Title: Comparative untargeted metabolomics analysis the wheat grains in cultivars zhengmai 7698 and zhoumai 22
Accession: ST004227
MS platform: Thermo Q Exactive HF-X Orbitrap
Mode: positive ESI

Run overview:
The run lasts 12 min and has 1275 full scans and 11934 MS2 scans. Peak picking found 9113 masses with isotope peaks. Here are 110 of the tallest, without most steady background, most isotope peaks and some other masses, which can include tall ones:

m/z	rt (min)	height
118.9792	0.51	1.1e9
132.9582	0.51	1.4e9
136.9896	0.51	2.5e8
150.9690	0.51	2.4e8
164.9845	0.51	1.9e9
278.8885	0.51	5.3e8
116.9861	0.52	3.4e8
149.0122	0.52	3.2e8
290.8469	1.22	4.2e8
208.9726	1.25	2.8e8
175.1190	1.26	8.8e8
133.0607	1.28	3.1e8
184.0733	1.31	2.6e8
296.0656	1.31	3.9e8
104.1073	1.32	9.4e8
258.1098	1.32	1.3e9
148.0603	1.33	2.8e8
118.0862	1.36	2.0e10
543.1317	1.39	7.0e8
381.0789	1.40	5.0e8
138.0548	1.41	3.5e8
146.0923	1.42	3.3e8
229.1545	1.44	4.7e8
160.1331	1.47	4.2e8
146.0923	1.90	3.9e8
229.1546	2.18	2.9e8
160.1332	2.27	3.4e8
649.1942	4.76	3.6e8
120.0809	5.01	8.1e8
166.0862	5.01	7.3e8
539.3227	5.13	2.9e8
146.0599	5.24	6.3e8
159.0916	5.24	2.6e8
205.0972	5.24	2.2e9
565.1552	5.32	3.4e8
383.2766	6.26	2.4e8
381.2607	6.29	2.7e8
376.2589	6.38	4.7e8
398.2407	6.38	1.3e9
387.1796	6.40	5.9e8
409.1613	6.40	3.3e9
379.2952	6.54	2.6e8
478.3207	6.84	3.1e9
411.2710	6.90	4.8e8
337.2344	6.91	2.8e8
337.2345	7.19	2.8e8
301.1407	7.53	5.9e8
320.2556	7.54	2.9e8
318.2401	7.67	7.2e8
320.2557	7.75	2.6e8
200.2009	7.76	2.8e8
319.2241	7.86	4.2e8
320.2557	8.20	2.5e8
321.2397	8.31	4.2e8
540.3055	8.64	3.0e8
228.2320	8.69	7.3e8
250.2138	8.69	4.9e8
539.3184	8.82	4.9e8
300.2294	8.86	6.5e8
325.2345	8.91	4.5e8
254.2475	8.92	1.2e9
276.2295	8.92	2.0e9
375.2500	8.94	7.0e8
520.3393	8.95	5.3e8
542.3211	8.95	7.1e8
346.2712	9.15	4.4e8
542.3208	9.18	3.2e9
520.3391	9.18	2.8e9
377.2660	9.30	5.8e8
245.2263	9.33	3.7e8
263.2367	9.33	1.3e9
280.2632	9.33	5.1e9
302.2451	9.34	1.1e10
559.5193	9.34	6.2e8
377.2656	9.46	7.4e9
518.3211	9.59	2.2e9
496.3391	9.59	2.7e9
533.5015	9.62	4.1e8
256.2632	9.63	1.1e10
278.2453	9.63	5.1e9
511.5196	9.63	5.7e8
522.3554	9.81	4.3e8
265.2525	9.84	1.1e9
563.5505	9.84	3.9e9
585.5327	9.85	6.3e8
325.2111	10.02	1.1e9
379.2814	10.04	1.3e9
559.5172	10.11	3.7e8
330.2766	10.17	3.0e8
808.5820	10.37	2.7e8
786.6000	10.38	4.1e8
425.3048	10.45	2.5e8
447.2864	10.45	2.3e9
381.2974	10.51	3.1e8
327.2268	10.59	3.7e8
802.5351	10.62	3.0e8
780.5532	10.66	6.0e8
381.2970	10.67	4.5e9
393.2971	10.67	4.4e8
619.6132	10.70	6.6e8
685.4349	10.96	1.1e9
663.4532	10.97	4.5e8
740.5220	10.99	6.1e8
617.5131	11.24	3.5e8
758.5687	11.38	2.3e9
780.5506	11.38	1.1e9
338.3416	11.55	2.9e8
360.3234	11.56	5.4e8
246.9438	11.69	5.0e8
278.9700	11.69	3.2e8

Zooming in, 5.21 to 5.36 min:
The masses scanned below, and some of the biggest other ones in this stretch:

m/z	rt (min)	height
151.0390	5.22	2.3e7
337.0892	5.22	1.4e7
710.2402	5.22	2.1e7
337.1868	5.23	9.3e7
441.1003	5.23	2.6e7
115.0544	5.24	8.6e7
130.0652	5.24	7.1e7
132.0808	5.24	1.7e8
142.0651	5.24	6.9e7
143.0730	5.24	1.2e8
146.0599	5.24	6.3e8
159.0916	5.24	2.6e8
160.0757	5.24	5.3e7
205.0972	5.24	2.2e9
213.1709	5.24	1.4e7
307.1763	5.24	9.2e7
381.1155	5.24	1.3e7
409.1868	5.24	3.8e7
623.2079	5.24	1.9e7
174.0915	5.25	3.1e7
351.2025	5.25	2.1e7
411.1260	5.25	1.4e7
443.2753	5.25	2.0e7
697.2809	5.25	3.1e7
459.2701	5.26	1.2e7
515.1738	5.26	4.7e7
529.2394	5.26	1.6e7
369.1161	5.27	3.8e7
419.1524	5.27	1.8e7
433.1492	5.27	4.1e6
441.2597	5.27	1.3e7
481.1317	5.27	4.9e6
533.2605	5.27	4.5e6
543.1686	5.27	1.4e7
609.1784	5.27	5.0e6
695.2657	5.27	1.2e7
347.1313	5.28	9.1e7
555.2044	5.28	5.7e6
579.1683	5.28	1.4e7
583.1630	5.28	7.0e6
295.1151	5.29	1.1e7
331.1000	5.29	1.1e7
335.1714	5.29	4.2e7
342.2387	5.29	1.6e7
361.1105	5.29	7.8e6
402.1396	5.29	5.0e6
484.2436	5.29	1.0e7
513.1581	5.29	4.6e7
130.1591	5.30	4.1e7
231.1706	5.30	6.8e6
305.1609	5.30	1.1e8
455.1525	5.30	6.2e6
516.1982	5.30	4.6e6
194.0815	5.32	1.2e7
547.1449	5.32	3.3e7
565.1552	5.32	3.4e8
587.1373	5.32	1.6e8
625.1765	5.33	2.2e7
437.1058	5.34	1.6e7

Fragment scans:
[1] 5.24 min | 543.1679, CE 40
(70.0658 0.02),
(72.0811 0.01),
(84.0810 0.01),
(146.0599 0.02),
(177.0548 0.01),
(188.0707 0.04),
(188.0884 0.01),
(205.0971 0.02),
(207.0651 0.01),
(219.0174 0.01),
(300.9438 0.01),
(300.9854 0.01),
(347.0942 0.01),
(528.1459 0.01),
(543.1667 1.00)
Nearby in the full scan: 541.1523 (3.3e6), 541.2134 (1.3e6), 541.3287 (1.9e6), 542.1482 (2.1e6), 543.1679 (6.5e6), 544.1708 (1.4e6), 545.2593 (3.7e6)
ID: By mass alone: 84.0810 C5H10N+, 72.0811 C4H10N+, 70.0658 C4H8N+. Commonly read as 70.0658 (proline immonium), though other structures fit.

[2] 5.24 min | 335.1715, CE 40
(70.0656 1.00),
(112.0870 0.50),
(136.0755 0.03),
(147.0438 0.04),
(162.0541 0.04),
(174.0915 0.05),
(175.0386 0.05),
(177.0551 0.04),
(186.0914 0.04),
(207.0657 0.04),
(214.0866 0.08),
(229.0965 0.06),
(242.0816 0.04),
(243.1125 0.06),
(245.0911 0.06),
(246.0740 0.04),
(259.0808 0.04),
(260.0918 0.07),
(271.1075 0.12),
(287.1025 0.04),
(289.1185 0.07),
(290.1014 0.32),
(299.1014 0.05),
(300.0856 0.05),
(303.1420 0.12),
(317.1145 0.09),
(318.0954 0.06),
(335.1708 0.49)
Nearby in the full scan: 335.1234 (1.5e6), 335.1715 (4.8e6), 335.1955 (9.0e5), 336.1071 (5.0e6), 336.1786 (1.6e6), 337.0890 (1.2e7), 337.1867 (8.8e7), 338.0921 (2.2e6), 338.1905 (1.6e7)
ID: Formula candidates: C16H23N4O4+ 0.37. By mass alone: 112.0870 C5H10N3+, 70.0656 C4H8N+. Commonly read as 70.0656 (proline immonium), though other structures fit.

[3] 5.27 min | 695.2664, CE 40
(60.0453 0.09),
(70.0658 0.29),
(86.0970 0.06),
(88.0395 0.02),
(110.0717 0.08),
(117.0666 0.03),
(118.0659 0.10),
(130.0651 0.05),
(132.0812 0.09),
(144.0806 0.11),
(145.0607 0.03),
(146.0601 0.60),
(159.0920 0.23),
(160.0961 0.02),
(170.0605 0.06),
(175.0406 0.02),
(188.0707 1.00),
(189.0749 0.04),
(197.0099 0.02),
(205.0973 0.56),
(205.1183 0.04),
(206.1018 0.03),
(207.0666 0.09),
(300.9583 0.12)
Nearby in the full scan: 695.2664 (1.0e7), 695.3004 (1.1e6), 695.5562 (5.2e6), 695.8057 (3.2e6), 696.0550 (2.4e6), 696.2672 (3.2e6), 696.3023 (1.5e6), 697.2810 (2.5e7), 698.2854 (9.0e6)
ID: By mass alone: 159.0920 C10H11N2+, 144.0806 C10H10N+, 132.0812 C9H10N+, 130.0651 C9H8N+, 118.0659 C8H8N+, 110.0717 C5H8N3+, 86.0970 C5H12N+, 70.0658 C4H8N+. Commonly read as 159.0920 (tryptophan immonium), 70.0658 (proline immonium), though other structures fit.

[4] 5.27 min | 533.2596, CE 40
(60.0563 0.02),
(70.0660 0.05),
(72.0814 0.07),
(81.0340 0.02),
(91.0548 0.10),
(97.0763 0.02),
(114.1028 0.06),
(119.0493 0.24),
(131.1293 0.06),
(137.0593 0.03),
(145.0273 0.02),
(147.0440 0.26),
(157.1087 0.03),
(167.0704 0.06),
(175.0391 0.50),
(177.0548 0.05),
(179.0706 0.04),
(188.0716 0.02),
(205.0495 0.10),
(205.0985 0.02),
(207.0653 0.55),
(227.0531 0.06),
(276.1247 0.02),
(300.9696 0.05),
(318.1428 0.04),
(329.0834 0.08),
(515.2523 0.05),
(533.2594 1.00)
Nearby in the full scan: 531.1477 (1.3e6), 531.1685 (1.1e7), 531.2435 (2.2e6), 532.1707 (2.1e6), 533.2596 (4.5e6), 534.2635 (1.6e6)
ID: Formula candidates: C26H37N4O8+ 0.09. By mass alone: 157.1087 C6H13N4O+, 131.1293 C5H15N4+, 114.1028 C5H12N3+, 91.0548 C7H7+, 72.0814 C4H10N+. Commonly read as 91.0548 (benzyl or tropylium), though other structures fit.

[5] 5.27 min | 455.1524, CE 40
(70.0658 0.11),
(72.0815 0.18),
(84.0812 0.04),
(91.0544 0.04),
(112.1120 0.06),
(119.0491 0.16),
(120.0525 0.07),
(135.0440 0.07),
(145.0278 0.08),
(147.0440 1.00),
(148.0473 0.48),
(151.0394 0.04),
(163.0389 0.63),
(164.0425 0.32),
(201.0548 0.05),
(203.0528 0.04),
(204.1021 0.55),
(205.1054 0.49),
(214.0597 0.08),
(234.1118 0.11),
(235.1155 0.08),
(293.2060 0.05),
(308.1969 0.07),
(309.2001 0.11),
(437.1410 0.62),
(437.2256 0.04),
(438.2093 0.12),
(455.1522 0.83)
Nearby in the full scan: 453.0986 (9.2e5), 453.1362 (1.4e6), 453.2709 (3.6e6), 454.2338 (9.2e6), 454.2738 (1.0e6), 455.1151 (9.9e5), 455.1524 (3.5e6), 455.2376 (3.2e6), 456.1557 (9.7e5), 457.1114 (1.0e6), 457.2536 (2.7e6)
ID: By mass alone: 112.1120 C7H14N+, 72.0815 C4H10N+, 70.0658 C4H8N+. The spectrum may be mixed.

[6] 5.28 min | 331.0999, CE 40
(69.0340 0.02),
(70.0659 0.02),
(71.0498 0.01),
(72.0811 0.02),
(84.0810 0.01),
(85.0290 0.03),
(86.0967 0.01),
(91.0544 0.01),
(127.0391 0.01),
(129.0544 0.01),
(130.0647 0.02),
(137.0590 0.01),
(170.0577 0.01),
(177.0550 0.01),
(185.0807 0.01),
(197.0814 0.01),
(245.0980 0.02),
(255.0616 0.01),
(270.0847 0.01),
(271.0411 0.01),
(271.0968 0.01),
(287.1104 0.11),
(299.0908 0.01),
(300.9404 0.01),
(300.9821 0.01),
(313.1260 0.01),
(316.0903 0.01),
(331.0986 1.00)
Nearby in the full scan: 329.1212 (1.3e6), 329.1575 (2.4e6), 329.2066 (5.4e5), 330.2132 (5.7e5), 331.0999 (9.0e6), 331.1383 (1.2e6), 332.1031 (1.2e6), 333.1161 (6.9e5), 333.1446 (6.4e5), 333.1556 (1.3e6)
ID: Losses from the precursor: CO2 to 287.1104. By mass alone: 127.0391 C6H7O3+, 91.0544 C7H7+, 86.0967 C5H12N+, 85.0290 C4H5O2+, 84.0810 C5H10N+, 72.0811 C4H10N+, 71.0498 C4H7O+, 70.0659 C4H8N+, 69.0340 C4H5O+. Commonly read as 70.0659 (proline immonium), though other structures fit.

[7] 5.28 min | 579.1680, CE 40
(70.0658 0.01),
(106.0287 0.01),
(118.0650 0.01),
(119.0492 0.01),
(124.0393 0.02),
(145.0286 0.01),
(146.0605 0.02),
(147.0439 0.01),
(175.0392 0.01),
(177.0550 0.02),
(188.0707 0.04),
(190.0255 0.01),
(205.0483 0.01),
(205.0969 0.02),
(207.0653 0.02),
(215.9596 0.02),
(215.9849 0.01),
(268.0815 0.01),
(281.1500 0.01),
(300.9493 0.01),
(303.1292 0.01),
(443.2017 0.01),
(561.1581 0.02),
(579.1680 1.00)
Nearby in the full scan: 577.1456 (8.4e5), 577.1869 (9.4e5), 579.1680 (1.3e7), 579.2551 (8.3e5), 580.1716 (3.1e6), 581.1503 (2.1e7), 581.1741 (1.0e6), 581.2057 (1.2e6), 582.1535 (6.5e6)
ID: Losses from the precursor: H2O to 561.1581. By mass alone: 118.0650 C8H8N+, 70.0658 C4H8N+. Commonly read as 70.0658 (proline immonium), though other structures fit.

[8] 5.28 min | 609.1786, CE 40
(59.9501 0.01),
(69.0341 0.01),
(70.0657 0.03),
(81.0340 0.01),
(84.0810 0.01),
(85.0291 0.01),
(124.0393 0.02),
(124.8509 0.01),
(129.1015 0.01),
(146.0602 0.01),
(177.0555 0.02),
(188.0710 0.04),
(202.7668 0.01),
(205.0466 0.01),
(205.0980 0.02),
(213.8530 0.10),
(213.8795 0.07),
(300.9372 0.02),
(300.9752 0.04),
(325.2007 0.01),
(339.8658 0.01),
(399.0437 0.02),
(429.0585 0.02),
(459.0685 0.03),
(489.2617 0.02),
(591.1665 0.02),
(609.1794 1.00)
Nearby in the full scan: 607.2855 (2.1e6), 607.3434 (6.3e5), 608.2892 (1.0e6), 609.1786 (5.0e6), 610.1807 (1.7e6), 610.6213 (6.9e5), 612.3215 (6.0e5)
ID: By mass alone: 124.0393 C6H6NO2+, 85.0291 C4H5O2+, 84.0810 C5H10N+, 81.0340 C5H5O+, 70.0657 C4H8N+, 69.0341 C4H5O+. Commonly read as 70.0657 (proline immonium), though other structures fit.

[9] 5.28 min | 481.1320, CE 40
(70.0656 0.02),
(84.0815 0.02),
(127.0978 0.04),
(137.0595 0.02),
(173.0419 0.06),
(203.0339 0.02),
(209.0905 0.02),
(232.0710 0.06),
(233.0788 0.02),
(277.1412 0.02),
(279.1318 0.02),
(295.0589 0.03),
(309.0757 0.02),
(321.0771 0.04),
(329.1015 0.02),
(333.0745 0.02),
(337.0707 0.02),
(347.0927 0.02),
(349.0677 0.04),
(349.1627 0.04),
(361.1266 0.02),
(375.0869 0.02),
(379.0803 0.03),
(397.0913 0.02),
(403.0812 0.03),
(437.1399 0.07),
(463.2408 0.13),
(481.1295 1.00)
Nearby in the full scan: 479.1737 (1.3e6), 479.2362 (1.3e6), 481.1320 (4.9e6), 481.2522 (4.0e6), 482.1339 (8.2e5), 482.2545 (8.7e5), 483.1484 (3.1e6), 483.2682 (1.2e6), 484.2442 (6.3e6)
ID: By mass alone: 127.0978 C5H11N4+, 84.0815 C5H10N+, 70.0656 C4H8N+.

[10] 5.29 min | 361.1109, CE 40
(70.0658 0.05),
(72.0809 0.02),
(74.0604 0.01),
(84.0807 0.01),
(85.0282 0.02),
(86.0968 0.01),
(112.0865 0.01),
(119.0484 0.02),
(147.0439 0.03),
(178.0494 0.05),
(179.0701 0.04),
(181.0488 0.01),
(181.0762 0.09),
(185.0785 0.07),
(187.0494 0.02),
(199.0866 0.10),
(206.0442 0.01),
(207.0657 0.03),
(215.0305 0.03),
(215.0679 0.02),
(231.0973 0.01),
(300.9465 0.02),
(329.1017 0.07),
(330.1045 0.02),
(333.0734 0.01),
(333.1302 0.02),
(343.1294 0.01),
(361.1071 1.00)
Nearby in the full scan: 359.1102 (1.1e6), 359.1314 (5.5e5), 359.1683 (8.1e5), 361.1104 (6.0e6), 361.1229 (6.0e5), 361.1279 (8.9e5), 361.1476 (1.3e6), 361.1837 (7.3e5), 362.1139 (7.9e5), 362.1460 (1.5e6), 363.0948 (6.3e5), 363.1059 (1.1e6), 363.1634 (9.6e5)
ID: Losses from the precursor: C6H8O6 to 185.0785, C6H12O6 to 181.0488. By mass alone: 86.0968 C5H12N+, 85.0282 C4H5O2+, 84.0807 C5H10N+, 74.0604 C3H8NO+, 72.0809 C4H10N+, 70.0658 C4H8N+. Commonly read as 70.0658 (proline immonium), though other structures fit.

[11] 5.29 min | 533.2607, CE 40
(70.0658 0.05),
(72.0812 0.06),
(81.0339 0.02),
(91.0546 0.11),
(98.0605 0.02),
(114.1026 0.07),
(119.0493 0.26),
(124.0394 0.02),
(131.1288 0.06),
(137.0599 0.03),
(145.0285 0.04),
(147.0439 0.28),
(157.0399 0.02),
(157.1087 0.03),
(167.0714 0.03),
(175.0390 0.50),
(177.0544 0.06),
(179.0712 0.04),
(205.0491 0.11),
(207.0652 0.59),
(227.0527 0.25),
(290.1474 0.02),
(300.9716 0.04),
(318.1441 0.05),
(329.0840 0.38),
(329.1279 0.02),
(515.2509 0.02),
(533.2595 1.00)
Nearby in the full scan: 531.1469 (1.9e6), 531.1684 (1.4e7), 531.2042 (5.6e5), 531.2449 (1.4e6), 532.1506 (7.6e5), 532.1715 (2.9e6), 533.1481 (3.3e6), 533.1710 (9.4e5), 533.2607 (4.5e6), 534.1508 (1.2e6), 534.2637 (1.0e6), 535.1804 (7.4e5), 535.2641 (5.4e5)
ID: By mass alone: 114.1026 C5H12N3+, 91.0546 C7H7+, 72.0812 C4H10N+, 70.0658 C4H8N+. Commonly read as 91.0546 (benzyl or tropylium), though other structures fit.

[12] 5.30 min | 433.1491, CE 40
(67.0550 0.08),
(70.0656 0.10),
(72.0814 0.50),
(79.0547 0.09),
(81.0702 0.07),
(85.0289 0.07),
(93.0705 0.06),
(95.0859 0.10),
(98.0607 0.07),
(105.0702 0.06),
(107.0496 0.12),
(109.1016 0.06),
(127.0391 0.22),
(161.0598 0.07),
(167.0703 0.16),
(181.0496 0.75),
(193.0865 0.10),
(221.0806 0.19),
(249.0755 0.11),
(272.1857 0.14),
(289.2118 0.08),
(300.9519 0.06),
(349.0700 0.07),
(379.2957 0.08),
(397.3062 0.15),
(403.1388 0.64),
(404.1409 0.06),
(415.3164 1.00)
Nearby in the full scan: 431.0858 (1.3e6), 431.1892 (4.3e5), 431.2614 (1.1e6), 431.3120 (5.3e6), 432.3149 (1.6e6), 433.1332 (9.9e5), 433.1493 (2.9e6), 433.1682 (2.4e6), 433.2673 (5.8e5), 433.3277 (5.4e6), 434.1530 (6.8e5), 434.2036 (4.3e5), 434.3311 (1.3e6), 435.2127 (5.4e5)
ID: Ion formula probably C22H25O9+. Confidence 0.76. The spectrum may be mixed.
Fragment ions:
- 67.0550 = C5H7+
- 79.0547 = C6H7+
- 81.0702 = C6H9+
- 85.0289 = C4H5O2+
- 93.0705 = C7H9+
- 95.0859 = C7H11+
- 105.0702 = C8H9+
- 107.0496 = C7H7O+
- 109.1016 = C8H13+
- 127.0391 = C6H7O3+
- 161.0598 = C10H9O2+
- 167.0703 = C9H11O3+
- 181.0496 = C9H9O4+
- 193.0865 = C11H13O3+
- 221.0806 = C12H13O4+
- 249.0755 = C13H13O5+
- 403.1388 = C21H23O8+ (CH2O lost)

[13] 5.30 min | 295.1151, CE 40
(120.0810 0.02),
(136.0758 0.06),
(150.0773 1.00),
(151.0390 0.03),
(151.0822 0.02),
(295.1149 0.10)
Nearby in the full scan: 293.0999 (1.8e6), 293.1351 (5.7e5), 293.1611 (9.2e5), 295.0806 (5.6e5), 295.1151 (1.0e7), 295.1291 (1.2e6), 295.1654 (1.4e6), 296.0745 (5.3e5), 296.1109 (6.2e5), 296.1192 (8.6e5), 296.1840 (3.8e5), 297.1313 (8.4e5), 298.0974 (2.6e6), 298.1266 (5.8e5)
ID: Ion C14H16N4NaO2+, likely [M+Na]+ of C14H16N4O2; structure open. Another ion of the same compound would help confirm this. Confidence 0.79.
Fragment ions:
- 136.0758 = C8H10NO+
- 295.1149 = C14H16N4NaO2+ (precursor)

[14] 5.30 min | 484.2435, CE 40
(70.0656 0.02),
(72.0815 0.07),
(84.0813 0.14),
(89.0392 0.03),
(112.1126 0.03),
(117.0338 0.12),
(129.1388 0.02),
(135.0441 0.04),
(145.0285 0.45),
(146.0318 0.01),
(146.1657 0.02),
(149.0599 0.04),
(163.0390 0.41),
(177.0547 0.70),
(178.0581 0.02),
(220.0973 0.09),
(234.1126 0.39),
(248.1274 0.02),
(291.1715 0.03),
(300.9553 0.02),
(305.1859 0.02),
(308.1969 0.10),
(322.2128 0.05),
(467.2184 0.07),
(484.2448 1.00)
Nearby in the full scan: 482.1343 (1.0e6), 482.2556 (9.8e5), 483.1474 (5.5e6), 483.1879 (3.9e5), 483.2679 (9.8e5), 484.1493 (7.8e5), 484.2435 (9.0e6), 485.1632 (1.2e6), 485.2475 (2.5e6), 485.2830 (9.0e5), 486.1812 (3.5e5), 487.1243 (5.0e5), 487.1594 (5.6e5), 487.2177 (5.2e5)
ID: The ion is C26H34N3O6+. Confidence 1.00.
Fragment ions:
- 72.0815 = C4H10N+
- 84.0813 = C5H10N+
- 89.0392 = C7H5+
- 112.1126 = C7H14N+
- 117.0338 = C8H5O+
- 135.0441 = C8H7O2+
- 145.0285 = C9H5O2+
- 149.0599 = C9H9O2+
- 163.0390 = C9H7O3+
- 177.0547 = C10H9O3+
- 220.0973 = C12H14NO3+
- 234.1126 = C13H16NO3+
- 308.1969 = C16H26N3O3+
- 322.2128 = C17H28N3O3+
- 467.2184 = C26H31N2O6+ (NH3 lost)
- 484.2448 = C26H34N3O6+ (precursor)

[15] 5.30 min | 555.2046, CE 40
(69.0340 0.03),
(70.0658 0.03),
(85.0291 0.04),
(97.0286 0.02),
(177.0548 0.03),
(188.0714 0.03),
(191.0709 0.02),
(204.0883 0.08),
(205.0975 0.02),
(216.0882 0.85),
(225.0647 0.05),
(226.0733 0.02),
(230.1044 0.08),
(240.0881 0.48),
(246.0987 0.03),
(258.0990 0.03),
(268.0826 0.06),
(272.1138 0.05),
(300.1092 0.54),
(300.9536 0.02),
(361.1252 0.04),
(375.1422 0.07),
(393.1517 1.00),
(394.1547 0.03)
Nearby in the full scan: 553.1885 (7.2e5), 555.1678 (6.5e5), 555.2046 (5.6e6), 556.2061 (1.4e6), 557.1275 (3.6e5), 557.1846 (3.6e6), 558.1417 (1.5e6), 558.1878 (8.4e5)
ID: Losses from the precursor: C6H10O5 to 393.1517.

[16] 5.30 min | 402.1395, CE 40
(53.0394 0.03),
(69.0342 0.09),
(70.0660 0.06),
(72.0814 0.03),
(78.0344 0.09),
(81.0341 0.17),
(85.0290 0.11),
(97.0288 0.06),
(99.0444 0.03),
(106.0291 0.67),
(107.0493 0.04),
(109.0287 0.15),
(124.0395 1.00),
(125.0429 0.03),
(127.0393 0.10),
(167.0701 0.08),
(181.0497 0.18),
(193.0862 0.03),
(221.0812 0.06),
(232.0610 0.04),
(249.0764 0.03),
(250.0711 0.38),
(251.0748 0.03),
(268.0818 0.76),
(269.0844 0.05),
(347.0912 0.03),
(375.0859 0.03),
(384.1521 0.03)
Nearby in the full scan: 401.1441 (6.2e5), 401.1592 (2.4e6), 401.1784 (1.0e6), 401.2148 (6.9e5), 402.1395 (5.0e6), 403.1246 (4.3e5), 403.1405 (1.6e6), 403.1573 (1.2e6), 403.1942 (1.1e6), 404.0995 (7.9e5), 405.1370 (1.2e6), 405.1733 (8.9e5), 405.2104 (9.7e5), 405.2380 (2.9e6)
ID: Ion formula probably C17H24NO10+. Confidence 0.81.
Fragment ions:
- 69.0342 = C4H5O+
- 70.0660 = C4H8N+
- 78.0344 = C5H4N+
- 81.0341 = C5H5O+
- 85.0290 = C4H5O2+
- 97.0288 = C5H5O2+
- 106.0291 = C6H4NO+
- 109.0287 = C6H5O2+
- 124.0395 = C6H6NO2+
- 127.0393 = C6H7O3+
- 167.0701 = C9H11O3+
- 181.0497 = C9H9O4+
- 221.0812 = C12H13O4+
- 250.0711 = C12H12NO5+
- 268.0818 = C12H14NO6+

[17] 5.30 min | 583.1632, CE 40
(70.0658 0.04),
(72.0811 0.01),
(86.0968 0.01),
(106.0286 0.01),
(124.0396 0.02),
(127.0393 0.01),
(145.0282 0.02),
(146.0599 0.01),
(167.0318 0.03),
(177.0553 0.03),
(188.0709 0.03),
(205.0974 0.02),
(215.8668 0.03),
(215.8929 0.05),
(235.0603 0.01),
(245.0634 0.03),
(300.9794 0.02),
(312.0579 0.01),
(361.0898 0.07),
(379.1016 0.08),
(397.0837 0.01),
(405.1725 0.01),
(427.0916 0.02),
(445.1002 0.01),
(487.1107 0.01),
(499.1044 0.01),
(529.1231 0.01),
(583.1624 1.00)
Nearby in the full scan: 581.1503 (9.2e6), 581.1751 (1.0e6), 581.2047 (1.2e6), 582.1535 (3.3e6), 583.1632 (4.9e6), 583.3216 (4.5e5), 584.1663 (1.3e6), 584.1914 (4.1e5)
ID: By mass alone: 127.0393 C6H7O3+, 124.0396 C6H6NO2+, 86.0968 C5H12N+, 72.0811 C4H10N+, 70.0658 C4H8N+. Commonly read as 86.0968 (leucine or isoleucine immonium), 70.0658 (proline immonium), though other structures fit.

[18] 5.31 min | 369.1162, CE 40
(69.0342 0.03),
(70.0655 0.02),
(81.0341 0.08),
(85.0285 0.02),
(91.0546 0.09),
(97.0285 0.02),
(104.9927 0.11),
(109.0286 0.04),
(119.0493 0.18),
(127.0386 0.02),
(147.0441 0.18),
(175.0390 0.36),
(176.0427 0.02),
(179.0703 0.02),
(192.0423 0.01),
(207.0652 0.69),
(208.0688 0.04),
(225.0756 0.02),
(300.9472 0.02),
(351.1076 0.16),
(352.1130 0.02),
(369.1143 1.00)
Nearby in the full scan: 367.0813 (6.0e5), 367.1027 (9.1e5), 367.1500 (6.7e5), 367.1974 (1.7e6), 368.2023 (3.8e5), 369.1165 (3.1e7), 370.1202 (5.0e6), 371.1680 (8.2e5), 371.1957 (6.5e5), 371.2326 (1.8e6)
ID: Losses from the precursor: H2O to 351.1076. By mass alone: 109.0286 C6H5O2+, 91.0546 C7H7+, 81.0341 C5H5O+.

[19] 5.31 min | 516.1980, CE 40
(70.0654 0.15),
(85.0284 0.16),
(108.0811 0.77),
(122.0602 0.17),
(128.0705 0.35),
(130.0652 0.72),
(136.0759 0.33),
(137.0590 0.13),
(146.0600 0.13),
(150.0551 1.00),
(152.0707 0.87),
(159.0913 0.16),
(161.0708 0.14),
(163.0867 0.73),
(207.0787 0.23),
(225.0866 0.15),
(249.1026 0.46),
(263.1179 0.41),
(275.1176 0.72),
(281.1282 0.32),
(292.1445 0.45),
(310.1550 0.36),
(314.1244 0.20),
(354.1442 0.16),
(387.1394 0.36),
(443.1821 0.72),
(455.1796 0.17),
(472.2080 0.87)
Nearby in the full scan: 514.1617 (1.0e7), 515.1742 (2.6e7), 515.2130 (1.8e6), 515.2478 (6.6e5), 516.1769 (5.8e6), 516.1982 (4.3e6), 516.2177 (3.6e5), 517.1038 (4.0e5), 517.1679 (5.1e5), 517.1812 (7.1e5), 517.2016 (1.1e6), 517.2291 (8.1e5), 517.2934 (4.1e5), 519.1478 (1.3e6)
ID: Ion C25H30N3O9+, likely [M+H]+ of C25H29N3O9; structure open. Confidence 0.85. The spectrum may be mixed.
Fragment ions:
- 70.0654 = C4H8N+
- 85.0284 = C4H5O2+
- 108.0811 = C7H10N+
- 122.0602 = C7H8NO+
- 128.0705 = C6H10NO2+
- 130.0652 = C9H8N+
- 136.0759 = C8H10NO+
- 137.0590 = C6H7N3O+•
- 146.0600 = C9H8NO+
- 150.0551 = C8H8NO2+
- 152.0707 = C8H10NO2+
- 159.0913 = C10H11N2+
- 161.0708 = C9H9N2O+
- 163.0867 = C9H11N2O+
- 207.0787 = C13H9N3+•
- 249.1026 = C16H13N2O+
- 263.1179 = C17H15N2O+
- 275.1176 = C18H15N2O+
- 281.1282 = C17H17N2O2+
- 292.1445 = C18H18N3O+
- 310.1550 = C18H20N3O2+
- 314.1244 = C14H20NO7+
- 354.1442 = C16H22N2O7+•
- 387.1394 = C16H23N2O9+
- 443.1821 = C23H27N2O7+ (C2H3NO2 lost)
- 472.2080 = C24H30N3O7+ (CO2 lost)
Chance of each structure for C25H29N3O9 [M+H]+:
- Cc1ncc(COC2OC(CO)C(O)C(O)C2O)c(C2NC(C(=O)O)Cc3c2[nH]c2ccccc32)c1O (in silico): 0.21
- other: 0.79

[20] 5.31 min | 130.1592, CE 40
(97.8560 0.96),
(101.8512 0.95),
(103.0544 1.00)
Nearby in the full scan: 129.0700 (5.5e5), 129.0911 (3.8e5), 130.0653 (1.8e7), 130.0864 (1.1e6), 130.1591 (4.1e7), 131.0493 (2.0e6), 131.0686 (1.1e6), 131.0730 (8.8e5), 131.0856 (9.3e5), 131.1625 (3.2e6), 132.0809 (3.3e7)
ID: Ion formula probably C8H20N+.

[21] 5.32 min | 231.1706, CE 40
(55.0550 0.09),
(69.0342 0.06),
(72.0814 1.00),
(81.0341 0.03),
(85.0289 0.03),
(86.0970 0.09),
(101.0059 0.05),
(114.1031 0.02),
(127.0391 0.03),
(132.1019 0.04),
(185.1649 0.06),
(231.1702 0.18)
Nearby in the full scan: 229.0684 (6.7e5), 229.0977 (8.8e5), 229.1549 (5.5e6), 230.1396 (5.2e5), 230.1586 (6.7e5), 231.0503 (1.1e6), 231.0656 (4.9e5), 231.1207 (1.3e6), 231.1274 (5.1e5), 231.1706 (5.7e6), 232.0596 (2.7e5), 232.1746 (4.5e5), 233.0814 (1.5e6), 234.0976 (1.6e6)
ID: Ion C11H23N2O3+, likely [M+H]+ of C11H22N2O3; structure open. Confidence 0.97. Likely class: Carboxylic acids and derivatives.
Fragment ions:
- 55.0550 = C4H7+
- 69.0342 = C4H5O+
- 72.0814 = C4H10N+
- 86.0970 = C5H12N+
- 132.1019 = C6H14NO2+ (C5H9NO lost)
- 185.1649 = C10H21N2O+ (CH2O2 lost)
- 231.1702 = C11H23N2O3+ (precursor)
Chance of each structure for C11H22N2O3 [M+H]+:
- Valylleucine, CC(C)CC(NC(=O)C(N)C(C)C)C(=O)O: 0.08
- ValylIsoleucine, CCC(C)C(NC(=O)C(N)C(C)C)C(=O)O: 0.05
- other: 0.87

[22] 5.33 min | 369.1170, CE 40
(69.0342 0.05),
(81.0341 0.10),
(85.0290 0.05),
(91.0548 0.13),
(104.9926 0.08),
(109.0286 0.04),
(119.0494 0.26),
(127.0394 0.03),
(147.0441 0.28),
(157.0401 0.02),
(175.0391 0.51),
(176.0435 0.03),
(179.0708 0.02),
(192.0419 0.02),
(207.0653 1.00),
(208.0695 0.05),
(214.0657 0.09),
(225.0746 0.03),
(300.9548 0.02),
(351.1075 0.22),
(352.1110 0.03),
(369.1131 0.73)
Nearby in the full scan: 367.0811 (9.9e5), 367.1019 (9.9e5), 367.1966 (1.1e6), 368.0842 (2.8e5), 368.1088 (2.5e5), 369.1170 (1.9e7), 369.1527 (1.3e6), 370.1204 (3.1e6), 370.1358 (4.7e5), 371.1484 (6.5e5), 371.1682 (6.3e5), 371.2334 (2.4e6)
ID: Formula candidates: C16H18N4NaO5+ 0.22. Losses from the precursor: H2O to 351.1075, C6H10O5 to 207.0653. By mass alone: 91.0548 C7H7+, 81.0341 C5H5O+, 69.0342 C4H5O+.

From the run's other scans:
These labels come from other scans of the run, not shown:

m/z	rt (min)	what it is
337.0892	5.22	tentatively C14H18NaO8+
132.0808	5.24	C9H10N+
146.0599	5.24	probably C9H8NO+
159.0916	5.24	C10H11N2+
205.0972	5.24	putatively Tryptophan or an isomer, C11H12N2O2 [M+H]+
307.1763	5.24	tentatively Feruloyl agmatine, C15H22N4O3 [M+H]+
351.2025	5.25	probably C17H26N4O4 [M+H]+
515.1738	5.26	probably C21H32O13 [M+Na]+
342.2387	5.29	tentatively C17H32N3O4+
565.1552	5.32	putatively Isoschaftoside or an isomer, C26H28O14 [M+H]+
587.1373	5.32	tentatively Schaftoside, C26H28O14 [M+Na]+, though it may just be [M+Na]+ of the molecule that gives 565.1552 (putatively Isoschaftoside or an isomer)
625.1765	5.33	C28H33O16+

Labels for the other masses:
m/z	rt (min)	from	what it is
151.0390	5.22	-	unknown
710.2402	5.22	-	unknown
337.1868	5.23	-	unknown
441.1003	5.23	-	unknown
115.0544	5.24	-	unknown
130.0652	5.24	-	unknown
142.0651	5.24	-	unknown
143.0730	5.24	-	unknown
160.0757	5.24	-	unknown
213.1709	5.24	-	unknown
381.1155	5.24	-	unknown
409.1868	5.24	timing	probably [2M+H]+ of the molecule that gives 205.0972 (putatively Tryptophan or an isomer)
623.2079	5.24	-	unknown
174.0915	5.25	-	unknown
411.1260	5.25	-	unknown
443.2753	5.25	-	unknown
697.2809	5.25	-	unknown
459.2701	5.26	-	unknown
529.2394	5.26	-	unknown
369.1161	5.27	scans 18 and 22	unknown
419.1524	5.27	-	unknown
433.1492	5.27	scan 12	tentatively C22H25O9+ (the spectrum may be mixed)
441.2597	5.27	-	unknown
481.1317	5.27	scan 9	unknown
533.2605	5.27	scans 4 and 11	unknown
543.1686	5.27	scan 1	unknown
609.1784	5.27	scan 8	unknown
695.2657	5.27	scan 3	unknown
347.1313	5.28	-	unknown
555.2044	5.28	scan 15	unknown
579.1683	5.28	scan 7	unknown
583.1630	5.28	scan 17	unknown
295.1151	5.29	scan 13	probably C14H16N4O2 [M+Na]+
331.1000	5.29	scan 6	unknown
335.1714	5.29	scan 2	unknown
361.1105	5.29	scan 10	unknown
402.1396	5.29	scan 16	tentatively C17H24NO10+
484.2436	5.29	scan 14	C26H34N3O6+
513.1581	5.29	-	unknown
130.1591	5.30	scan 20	tentatively C8H20N+
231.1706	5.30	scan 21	probably C11H22N2O3 [M+H]+
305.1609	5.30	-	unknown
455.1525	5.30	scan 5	unknown
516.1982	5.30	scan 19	probably C25H29N3O9 [M+H]+ (the spectrum may be mixed)
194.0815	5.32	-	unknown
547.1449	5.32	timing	probably [M+H-H2O]+ of the molecule that gives 565.1552 (putatively Isoschaftoside or an isomer)
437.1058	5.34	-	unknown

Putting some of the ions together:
- At 5.24 min, 2 masses probably come from one molecule, putatively Tryptophan or an isomer (C11H12N2O2): 205.0972 [M+H]+ and 409.1868 [2M+H]+.
- At 5.32 min, 2 masses probably come from one molecule, putatively Isoschaftoside or an isomer (C26H28O14): 565.1552 [M+H]+ and 547.1449 [M+H-H2O]+.